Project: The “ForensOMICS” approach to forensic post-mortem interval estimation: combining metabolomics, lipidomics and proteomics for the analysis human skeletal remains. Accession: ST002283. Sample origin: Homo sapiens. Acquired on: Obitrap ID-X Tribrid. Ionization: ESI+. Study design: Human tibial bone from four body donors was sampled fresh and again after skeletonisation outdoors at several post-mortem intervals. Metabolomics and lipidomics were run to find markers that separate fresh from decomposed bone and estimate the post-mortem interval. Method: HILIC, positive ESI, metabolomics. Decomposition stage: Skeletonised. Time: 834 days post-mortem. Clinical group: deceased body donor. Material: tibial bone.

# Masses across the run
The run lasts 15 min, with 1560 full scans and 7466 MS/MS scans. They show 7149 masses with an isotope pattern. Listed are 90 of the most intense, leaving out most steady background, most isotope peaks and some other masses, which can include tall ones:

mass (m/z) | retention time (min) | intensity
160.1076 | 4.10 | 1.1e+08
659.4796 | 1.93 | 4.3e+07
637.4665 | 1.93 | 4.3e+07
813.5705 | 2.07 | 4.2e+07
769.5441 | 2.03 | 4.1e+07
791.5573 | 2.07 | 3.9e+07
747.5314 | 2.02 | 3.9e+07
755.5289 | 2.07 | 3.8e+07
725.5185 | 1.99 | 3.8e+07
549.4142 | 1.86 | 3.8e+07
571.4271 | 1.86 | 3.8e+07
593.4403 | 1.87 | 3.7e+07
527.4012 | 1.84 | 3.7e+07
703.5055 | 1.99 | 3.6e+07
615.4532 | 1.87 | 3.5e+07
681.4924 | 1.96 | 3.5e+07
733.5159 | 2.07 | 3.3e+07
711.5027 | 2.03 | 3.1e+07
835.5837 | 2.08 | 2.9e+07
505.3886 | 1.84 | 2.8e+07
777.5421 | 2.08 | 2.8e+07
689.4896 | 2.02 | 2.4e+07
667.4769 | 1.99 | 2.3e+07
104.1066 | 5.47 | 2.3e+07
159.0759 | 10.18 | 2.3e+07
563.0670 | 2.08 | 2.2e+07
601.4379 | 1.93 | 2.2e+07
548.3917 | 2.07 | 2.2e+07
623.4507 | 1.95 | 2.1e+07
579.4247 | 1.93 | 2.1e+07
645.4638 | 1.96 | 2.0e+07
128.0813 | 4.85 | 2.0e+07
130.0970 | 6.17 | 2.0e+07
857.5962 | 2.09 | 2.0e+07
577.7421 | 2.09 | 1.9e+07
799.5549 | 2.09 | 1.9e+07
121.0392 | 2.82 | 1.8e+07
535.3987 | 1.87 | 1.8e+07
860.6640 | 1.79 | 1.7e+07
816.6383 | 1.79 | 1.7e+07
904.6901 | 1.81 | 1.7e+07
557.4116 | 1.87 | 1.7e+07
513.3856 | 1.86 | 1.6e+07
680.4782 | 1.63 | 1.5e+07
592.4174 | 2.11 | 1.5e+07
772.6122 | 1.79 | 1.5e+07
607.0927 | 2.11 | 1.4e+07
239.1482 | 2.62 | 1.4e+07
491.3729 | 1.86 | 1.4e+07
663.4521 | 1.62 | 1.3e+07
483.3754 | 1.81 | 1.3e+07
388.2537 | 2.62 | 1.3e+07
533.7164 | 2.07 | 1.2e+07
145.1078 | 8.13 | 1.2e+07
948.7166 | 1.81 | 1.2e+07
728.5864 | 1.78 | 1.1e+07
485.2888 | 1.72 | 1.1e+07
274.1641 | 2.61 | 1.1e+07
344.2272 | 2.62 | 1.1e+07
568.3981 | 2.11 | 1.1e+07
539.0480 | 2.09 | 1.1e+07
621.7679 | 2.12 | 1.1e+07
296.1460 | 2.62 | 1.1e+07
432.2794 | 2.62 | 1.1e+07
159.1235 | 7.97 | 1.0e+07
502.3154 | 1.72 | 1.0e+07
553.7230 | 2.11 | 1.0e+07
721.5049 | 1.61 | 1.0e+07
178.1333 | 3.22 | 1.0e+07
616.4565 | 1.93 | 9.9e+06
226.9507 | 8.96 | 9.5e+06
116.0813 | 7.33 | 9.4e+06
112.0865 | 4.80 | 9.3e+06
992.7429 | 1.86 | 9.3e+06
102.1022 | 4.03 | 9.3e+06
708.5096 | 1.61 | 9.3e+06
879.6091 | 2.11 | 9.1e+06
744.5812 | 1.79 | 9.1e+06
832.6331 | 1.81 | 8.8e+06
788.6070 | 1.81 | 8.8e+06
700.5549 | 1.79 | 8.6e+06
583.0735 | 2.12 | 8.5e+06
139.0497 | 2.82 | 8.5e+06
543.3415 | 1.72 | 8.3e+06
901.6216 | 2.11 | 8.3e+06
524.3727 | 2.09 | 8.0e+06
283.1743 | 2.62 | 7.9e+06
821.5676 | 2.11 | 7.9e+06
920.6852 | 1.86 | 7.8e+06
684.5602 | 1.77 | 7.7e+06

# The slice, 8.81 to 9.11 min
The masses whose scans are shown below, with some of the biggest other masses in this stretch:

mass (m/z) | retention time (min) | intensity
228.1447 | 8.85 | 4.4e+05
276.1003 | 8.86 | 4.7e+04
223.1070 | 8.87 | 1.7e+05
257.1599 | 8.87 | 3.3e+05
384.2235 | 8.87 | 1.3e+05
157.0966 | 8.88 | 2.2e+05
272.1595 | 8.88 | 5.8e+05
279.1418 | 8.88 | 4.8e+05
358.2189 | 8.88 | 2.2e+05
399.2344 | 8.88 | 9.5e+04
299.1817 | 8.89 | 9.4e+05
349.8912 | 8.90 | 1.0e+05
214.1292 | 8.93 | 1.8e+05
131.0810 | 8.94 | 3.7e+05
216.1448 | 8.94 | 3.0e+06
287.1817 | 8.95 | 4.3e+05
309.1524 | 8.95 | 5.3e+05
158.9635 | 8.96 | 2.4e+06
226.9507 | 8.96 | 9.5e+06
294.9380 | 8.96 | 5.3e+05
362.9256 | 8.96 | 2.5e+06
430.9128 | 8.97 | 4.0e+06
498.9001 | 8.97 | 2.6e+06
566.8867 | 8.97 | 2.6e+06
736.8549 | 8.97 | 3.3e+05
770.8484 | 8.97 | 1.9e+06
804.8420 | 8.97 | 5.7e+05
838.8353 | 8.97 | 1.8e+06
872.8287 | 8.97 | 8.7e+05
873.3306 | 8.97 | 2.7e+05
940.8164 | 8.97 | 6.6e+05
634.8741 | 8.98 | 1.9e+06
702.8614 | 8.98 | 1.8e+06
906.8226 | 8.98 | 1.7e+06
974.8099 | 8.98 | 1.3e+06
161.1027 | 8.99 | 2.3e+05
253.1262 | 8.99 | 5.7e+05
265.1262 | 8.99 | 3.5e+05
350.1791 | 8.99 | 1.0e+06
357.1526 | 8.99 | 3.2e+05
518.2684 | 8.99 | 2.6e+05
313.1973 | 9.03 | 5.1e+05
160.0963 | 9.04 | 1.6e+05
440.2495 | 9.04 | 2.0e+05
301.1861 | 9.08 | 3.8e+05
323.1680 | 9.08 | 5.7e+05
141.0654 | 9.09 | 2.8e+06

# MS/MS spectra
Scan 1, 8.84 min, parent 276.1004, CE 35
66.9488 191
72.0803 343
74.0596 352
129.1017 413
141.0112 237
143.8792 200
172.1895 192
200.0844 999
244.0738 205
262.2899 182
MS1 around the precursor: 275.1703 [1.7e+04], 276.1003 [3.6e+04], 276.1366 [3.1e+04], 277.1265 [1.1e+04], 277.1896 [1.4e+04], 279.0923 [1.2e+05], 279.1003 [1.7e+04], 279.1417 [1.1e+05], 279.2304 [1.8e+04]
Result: Tentative composition C10H18N3O4S+.
Peak assignments:
  72.0803 = C4H10N+
  74.0596 = C3H8NO+
  129.1017 = C6H13N2O+
  141.0112 = C5H5N2OS+
  200.0844 = C8H14N3OS+
  244.0738 = C9H14N3O3S+

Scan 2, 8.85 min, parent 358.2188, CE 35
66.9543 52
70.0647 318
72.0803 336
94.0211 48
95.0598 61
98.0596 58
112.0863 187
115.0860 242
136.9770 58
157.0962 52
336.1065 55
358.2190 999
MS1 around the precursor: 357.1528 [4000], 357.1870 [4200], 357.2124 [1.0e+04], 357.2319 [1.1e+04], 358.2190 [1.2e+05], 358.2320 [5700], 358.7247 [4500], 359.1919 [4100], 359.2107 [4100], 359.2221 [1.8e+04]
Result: No formula scored well. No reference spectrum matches.

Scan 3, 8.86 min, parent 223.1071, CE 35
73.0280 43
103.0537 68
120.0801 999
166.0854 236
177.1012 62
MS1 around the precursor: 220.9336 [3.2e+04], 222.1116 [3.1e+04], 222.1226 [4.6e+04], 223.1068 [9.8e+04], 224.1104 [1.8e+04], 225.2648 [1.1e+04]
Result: Glycyl-phenylalanine, NCC(=O)NC(Cc1ccccc1)C(=O)O or a close isomer (C11H14N2O3, [M+H]+). Class: Carboxylic acids and derivatives.
Peak assignments:
  73.0280 = C3H5O2+
  103.0537 = C8H7+
  120.0801 = C8H10N+
  166.0854 = C9H12NO2+
  177.1012 = C10H13N2O+

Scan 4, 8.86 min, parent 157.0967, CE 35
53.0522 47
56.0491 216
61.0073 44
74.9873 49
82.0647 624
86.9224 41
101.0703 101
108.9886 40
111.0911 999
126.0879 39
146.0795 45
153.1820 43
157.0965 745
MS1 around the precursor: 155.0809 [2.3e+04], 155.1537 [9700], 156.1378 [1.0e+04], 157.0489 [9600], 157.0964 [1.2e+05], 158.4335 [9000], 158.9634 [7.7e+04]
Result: Ion formula C7H13N2O2+; adduct and structure open. Class: Carboxylic acids and derivatives. May be an in-source fragment.
Peak assignments:
  56.0491 = C3H6N+
  82.0647 = C5H8N+
  101.0703 = C4H9N2O+
  111.0911 = C6H11N2+
  157.0965 = precursor

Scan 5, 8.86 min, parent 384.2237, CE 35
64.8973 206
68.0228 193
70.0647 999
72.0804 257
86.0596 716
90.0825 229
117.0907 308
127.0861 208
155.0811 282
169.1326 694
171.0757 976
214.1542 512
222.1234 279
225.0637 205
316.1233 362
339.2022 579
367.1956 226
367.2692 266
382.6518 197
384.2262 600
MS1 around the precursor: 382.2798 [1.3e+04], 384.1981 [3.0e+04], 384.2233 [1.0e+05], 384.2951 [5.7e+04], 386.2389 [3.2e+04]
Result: Mass differences fit NH3 to 367.1956, CH3NO to 339.2022. No formula scored well. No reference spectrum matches.

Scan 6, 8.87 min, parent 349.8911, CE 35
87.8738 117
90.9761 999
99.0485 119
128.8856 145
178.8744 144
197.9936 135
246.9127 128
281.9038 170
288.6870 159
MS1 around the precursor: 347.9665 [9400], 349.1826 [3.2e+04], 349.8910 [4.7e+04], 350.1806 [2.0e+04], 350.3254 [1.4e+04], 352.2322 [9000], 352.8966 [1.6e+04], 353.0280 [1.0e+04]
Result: Likely inorganic or metal-containing ion.

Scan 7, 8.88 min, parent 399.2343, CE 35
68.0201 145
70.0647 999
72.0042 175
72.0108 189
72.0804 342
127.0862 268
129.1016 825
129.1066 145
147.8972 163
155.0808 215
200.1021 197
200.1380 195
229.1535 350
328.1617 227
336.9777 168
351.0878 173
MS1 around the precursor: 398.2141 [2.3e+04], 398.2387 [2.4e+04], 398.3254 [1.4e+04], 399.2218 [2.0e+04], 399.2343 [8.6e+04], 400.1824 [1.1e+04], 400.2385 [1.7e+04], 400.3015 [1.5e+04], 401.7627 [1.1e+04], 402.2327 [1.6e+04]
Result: Tentative composition C17H31N6O5+. This spectrum alone may not be enough to confirm it.
Peak assignments:
  70.0647 = C4H8N+
  72.0804 = C4H10N+
  127.0862 = C6H11N2O+
  129.1016 = C6H13N2O+
  155.0808 = C7H11N2O2+
  200.1021 = C8H14N3O3+
  200.1380 = C9H18N3O2+
  229.1535 = C11H21N2O3+

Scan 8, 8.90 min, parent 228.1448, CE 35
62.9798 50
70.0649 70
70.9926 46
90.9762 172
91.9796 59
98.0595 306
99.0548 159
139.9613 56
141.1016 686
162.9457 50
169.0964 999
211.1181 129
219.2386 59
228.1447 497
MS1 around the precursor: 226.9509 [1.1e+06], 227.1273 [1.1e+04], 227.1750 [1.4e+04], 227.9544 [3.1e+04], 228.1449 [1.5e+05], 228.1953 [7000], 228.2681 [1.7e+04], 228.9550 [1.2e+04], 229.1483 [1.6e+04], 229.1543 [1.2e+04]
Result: Likely formula C9H17N5O2 ([M+H]+, ion C9H18N5O2+). Class: Carboxylic acids and derivatives.
Candidates for C9H17N5O2 [M+H]+, with the chance of each:
  0.15 CC1NC(=O)C(CCCNC(=N)N)NC1=O (in silico)
  0.85 not listed
Peak assignments:
  70.0649 = C4H8N+
  98.0595 = C5H8NO+
  99.0548 = C4H7N2O+
  141.1016 = C7H13N2O+
  169.0964 = C8H13N2O2+
  211.1181 = C9H15N4O2+
  228.1447 = precursor

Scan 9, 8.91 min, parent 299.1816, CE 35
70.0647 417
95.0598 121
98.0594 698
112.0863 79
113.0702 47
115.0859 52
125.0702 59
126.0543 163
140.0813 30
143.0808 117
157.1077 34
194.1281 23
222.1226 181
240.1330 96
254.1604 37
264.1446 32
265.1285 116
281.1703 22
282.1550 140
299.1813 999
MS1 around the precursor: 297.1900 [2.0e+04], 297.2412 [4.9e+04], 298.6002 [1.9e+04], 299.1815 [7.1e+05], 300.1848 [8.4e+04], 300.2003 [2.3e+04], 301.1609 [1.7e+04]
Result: Likely formula C12H22N6O3 ([M+H]+, ion C12H23N6O3+). Class: Carboxylic acids and derivatives.
Candidates for C12H22N6O3 [M+H]+, with the chance of each:
  0.09 NC(=O)C(CCCN=C(N)N)NC(=O)CN1CCCC1=O (in silico)
  0.05 NC(=O)C(CCCN=C(N)N)NC(=O)C1CCCN1C=O (in silico)
  0.86 not listed
Peak assignments:
  70.0647 = C4H8N+
  95.0598 = C5H7N2+
  98.0594 = C5H8NO+
  112.0863 = C5H10N3+
  113.0702 = C5H9N2O+
  115.0859 = C5H11N2O+
  125.0702 = C6H9N2O+
  126.0543 = C6H8NO2+
  140.0813 = C6H10N3O+
  143.0808 = C6H11N2O2+
  157.1077 = C6H13N4O+
  222.1226 = C11H16N3O2+
  240.1330 = C11H18N3O3+
  254.1604 = C11H20N5O2+
  264.1446 = C12H18N5O2+
  282.1550 = C12H20N5O3+
  299.1813 = precursor

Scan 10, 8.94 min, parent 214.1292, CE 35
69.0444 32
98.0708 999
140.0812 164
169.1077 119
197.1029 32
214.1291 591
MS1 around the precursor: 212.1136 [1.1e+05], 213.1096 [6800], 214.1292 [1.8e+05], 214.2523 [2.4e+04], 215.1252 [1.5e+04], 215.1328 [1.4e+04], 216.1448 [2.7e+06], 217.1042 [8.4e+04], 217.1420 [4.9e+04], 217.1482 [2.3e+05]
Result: Likely formula C8H15N5O2 ([M+H]+, ion C8H16N5O2+). Class: Carboxylic acids and derivatives.
Peak assignments:
  98.0708 = C4H8N3+
  140.0812 = C6H10N3O+
  169.1077 = C7H13N4O+
  214.1291 = precursor

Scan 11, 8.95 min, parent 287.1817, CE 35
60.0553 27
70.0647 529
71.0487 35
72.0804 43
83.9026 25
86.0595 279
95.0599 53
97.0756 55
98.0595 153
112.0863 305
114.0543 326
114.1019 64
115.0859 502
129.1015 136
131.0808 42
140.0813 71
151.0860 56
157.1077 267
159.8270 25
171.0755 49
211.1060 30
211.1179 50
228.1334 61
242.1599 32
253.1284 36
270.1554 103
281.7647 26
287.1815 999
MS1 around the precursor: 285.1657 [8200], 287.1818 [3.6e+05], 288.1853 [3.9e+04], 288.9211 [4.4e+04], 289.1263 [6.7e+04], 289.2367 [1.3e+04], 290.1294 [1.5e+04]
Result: Likely formula C11H22N6O3 ([M+H]+, ion C11H23N6O3+). Class: Carboxylic acids and derivatives.
Peak assignments:
  70.0647 = C4H8N+
  71.0487 = C4H7O+
  72.0804 = C4H10N+
  86.0595 = C4H8NO+
  95.0599 = C5H7N2+
  97.0756 = C5H9N2+
  98.0595 = C5H8NO+
  112.0863 = C5H10N3+
  114.0543 = C5H8NO2+
  114.1019 = C5H12N3+
  115.0859 = C5H11N2O+
  129.1015 = C6H13N2O+
  131.0808 = C5H11N2O2+
  140.0813 = C6H10N3O+
  151.0860 = C8H11N2O+
  157.1077 = C6H13N4O+
  171.0755 = C7H11N2O3+
  211.1179 = C9H15N4O2+
  228.1334 = C10H18N3O3+
  242.1599 = C10H20N5O2+
  270.1554 = C11H20N5O3+
  287.1815 = precursor

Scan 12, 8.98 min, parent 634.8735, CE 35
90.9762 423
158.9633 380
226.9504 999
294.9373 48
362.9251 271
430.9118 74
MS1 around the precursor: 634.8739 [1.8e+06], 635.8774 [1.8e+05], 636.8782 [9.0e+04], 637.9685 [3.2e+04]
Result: Likely salt cluster ion.

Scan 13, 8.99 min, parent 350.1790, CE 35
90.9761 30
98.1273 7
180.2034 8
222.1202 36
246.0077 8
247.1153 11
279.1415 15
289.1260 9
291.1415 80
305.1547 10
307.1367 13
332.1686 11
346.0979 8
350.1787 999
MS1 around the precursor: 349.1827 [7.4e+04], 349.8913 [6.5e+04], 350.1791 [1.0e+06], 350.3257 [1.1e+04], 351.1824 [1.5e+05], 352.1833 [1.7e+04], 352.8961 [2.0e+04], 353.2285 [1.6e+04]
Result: Tentative composition C14H25N5NaO4+. This ion alone may not settle the call.
Peak assignments:
  222.1202 = C9H17N3NaO2+
  247.1153 = C10H16N4NaO2+
  279.1415 = C11H20N4NaO3+
  289.1260 = C12H18N4NaO3+
  291.1415 = C12H20N4NaO3+
  307.1367 = C12H20N4NaO4+
  332.1686 = C14H23N5NaO3+
  350.1787 = precursor

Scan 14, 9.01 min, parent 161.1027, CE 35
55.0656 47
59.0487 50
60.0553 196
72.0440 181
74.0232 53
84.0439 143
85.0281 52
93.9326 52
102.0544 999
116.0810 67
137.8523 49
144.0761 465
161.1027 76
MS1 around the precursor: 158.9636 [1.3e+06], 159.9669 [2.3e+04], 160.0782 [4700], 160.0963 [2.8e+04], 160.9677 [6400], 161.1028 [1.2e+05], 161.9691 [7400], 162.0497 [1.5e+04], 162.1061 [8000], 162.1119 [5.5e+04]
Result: Likely formula C5H12N4O2 ([M+H]+, ion C5H13N4O2+).
Candidates for C5H12N4O2 [M+H]+, with the chance of each:
  0.20 4-(diaminomethylideneamino)-2-hydroxybutanamide, N=C(N)NCCC(O)C(N)=O (in silico)
  0.06 2-amino-4-(diaminomethylideneamino)butanoic acid, NC(N)=NCCC(N)C(=O)O
  0.74 not listed
Peak assignments:
  59.0487 = C3H7O+
  72.0440 = C3H6NO+
  74.0232 = C2H4NO2+
  84.0439 = C4H6NO+
  102.0544 = C4H8NO2+
  116.0810 = C4H10N3O+
  144.0761 = C5H10N3O2+
  161.1027 = precursor

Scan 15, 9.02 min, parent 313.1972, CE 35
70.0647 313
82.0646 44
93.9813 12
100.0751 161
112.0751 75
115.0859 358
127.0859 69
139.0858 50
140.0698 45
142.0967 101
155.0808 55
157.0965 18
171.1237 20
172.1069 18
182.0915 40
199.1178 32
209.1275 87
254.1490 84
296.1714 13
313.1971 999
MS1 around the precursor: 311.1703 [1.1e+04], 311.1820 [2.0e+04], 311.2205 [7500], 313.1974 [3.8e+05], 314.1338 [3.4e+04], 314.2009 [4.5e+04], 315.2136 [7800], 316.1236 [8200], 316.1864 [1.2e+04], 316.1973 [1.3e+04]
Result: Likely formula C13H24N6O3 ([M+H]+, ion C13H25N6O3+). Class: Carboxylic acids and derivatives.
Candidates for C13H24N6O3 [M+H]+, with the chance of each:
  0.22 NC(=O)C1CCCN1C(=O)CNC(=O)CCCCN=C(N)N (in silico)
  0.78 not listed
Peak assignments:
  70.0647 = C4H8N+
  82.0646 = C5H8N+
  100.0751 = C5H10NO+
  112.0751 = C6H10NO+
  115.0859 = C5H11N2O+
  127.0859 = C6H11N2O+
  139.0858 = C7H11N2O+
  140.0698 = C7H10NO2+
  142.0967 = C6H12N3O+
  155.0808 = C7H11N2O2+
  157.0965 = C7H13N2O2+
  171.1237 = C7H15N4O+
  172.1069 = C7H14N3O2+
  182.0915 = C8H12N3O2+
  199.1178 = C8H15N4O2+
  209.1275 = C11H17N2O2+
  254.1490 = C12H20N3O3+
  313.1971 = precursor

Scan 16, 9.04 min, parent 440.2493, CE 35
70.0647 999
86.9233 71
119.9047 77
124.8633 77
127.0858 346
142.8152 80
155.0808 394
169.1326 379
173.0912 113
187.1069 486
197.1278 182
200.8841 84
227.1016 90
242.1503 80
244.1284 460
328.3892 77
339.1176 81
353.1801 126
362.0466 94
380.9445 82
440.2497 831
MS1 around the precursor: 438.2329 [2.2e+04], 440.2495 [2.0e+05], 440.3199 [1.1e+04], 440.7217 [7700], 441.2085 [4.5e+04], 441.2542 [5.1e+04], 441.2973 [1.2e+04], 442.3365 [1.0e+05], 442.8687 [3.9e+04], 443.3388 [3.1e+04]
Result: Likely formula C20H33N5O6 ([M+H]+, ion C20H34N5O6+). Class: Polypeptides.
Candidates for C20H33N5O6 [M+H]+, with the chance of each:
  0.14 CC(NC(=O)C1CCCN1C(=O)CNC(=O)C(NC(=O)C1CCCN1)C(C)C)C(=O)O (in silico)
  0.86 not listed
Peak assignments:
  70.0647 = C4H8N+
  127.0858 = C6H11N2O+
  155.0808 = C7H11N2O2+
  169.1326 = C9H17N2O+
  173.0912 = C7H13N2O3+
  187.1069 = C8H15N2O3+
  197.1278 = C10H17N2O2+
  227.1016 = C10H15N2O4+
  244.1284 = C10H18N3O4+
  353.1801 = C16H25N4O5+
  440.2497 = precursor

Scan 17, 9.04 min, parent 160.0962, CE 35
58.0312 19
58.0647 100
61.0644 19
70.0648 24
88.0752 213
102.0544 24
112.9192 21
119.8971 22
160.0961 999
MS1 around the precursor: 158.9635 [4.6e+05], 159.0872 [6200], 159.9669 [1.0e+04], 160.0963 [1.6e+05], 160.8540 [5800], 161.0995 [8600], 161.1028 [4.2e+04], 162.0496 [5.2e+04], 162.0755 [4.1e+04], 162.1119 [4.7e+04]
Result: [M+H]+ of C7H13NO3; best candidate, uncertain: Betonicine, C[N+]1(C)CC(O)CC1C(=O)[O-].
Candidates for C7H13NO3 [M+H]+, with the chance of each:
  0.68 Betonicine, C[N+]1(C)CC(O)CC1C(=O)[O-]
  0.32 not listed
Peak assignments:
  58.0647 = C3H8N+
  61.0644 = C3H9O+
  70.0648 = C4H8N+
  88.0752 = C4H10NO+
  102.0544 = C4H8NO2+
  160.0961 = precursor

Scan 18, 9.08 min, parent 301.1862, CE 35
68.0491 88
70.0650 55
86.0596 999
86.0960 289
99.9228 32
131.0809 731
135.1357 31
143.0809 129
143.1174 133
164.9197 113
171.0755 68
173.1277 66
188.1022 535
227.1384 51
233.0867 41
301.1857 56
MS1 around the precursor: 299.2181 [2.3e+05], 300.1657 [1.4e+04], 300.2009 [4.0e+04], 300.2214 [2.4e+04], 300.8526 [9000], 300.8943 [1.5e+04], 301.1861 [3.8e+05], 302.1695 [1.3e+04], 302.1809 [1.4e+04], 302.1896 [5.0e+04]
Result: Likely formula C13H24N4O4 ([M+H]+, ion C13H25N4O4+). Class: Carboxylic acids and derivatives.
Candidates for C13H24N4O4 [M+H]+, with the chance of each:
  0.14 CC(C)CC(N)C(=O)NCC(=O)N1CC(O)CC1C(N)=O (in silico)
  0.08 CCC(C)C(N)C(=O)NCC(=O)N1CC(O)CC1C(N)=O (in silico)
  0.78 not listed
Peak assignments:
  68.0491 = C4H6N+
  70.0650 = C4H8N+
  86.0596 = C4H8NO+
  86.0960 = C5H12N+
  131.0809 = C5H11N2O2+
  143.0809 = C6H11N2O2+
  143.1174 = C7H15N2O+
  171.0755 = C7H11N2O3+
  173.1277 = C8H17N2O2+
  188.1022 = C7H14N3O3+
  227.1384 = C11H19N2O3+
  301.1857 = precursor

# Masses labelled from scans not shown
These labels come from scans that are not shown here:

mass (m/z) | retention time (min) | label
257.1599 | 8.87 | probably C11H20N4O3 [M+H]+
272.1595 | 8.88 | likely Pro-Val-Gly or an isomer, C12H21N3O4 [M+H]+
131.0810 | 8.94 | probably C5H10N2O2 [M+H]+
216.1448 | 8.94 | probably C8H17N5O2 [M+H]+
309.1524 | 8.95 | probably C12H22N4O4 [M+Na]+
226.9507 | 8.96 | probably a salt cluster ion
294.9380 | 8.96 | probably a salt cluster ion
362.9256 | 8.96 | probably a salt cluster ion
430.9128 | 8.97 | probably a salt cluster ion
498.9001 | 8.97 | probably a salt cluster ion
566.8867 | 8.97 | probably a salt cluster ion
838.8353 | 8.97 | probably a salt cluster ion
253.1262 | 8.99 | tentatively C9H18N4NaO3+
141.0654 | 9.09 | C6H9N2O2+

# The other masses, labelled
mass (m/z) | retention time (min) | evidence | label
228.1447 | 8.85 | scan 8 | probably C9H17N5O2 [M+H]+
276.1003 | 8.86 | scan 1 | tentatively C10H18N3O4S+
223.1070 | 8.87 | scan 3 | Glycyl-phenylalanine or an isomer, C11H14N2O3 [M+H]+
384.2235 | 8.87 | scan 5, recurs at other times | unlabelled (perhaps background, or a peak's tail)
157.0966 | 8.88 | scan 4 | C7H13N2O2+
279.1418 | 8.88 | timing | probably [M+Na]+ of the molecule that gives 257.1599 (C11H20N4O3)
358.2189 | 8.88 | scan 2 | unlabelled
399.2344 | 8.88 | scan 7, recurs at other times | tentatively C17H31N6O5+ (perhaps background, or a peak's tail)
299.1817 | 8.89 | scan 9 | probably C12H22N6O3 [M+H]+
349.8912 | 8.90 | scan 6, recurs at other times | probably an inorganic or metal-containing ion (perhaps background, or a peak's tail)
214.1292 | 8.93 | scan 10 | probably C8H15N5O2 [M+H]+
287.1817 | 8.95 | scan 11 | probably C11H22N6O3 [M+H]+
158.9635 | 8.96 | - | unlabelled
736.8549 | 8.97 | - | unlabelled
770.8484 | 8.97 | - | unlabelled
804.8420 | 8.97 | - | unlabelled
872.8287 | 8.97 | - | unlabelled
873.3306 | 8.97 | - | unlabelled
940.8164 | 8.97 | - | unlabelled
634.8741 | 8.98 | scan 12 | probably a salt cluster ion
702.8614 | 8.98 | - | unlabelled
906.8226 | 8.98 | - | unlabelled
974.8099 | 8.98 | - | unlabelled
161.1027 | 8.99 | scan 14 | probably C5H12N4O2 [M+H]+
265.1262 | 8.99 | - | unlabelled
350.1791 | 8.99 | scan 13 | tentatively C14H25N5NaO4+
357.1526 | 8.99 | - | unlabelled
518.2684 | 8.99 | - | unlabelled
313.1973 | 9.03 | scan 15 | probably C13H24N6O3 [M+H]+
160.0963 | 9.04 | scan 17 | tentatively Betonicine, C7H13NO3 [M+H]+
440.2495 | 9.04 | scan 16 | probably C20H33N5O6 [M+H]+
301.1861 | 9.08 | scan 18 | probably C13H24N4O4 [M+H]+
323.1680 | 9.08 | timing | probably [M+Na]+ of the molecule that gives 301.1861 (C13H24N4O4)

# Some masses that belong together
- At 8.87 min, 2 masses probably come from one molecule, C11H20N4O3: 257.1599 [M+H]+ and 279.1418 [M+Na]+.
- At 9.08 min, 2 masses probably come from one molecule, C13H24N4O4: 301.1861 [M+H]+ and 323.1680 [M+Na]+.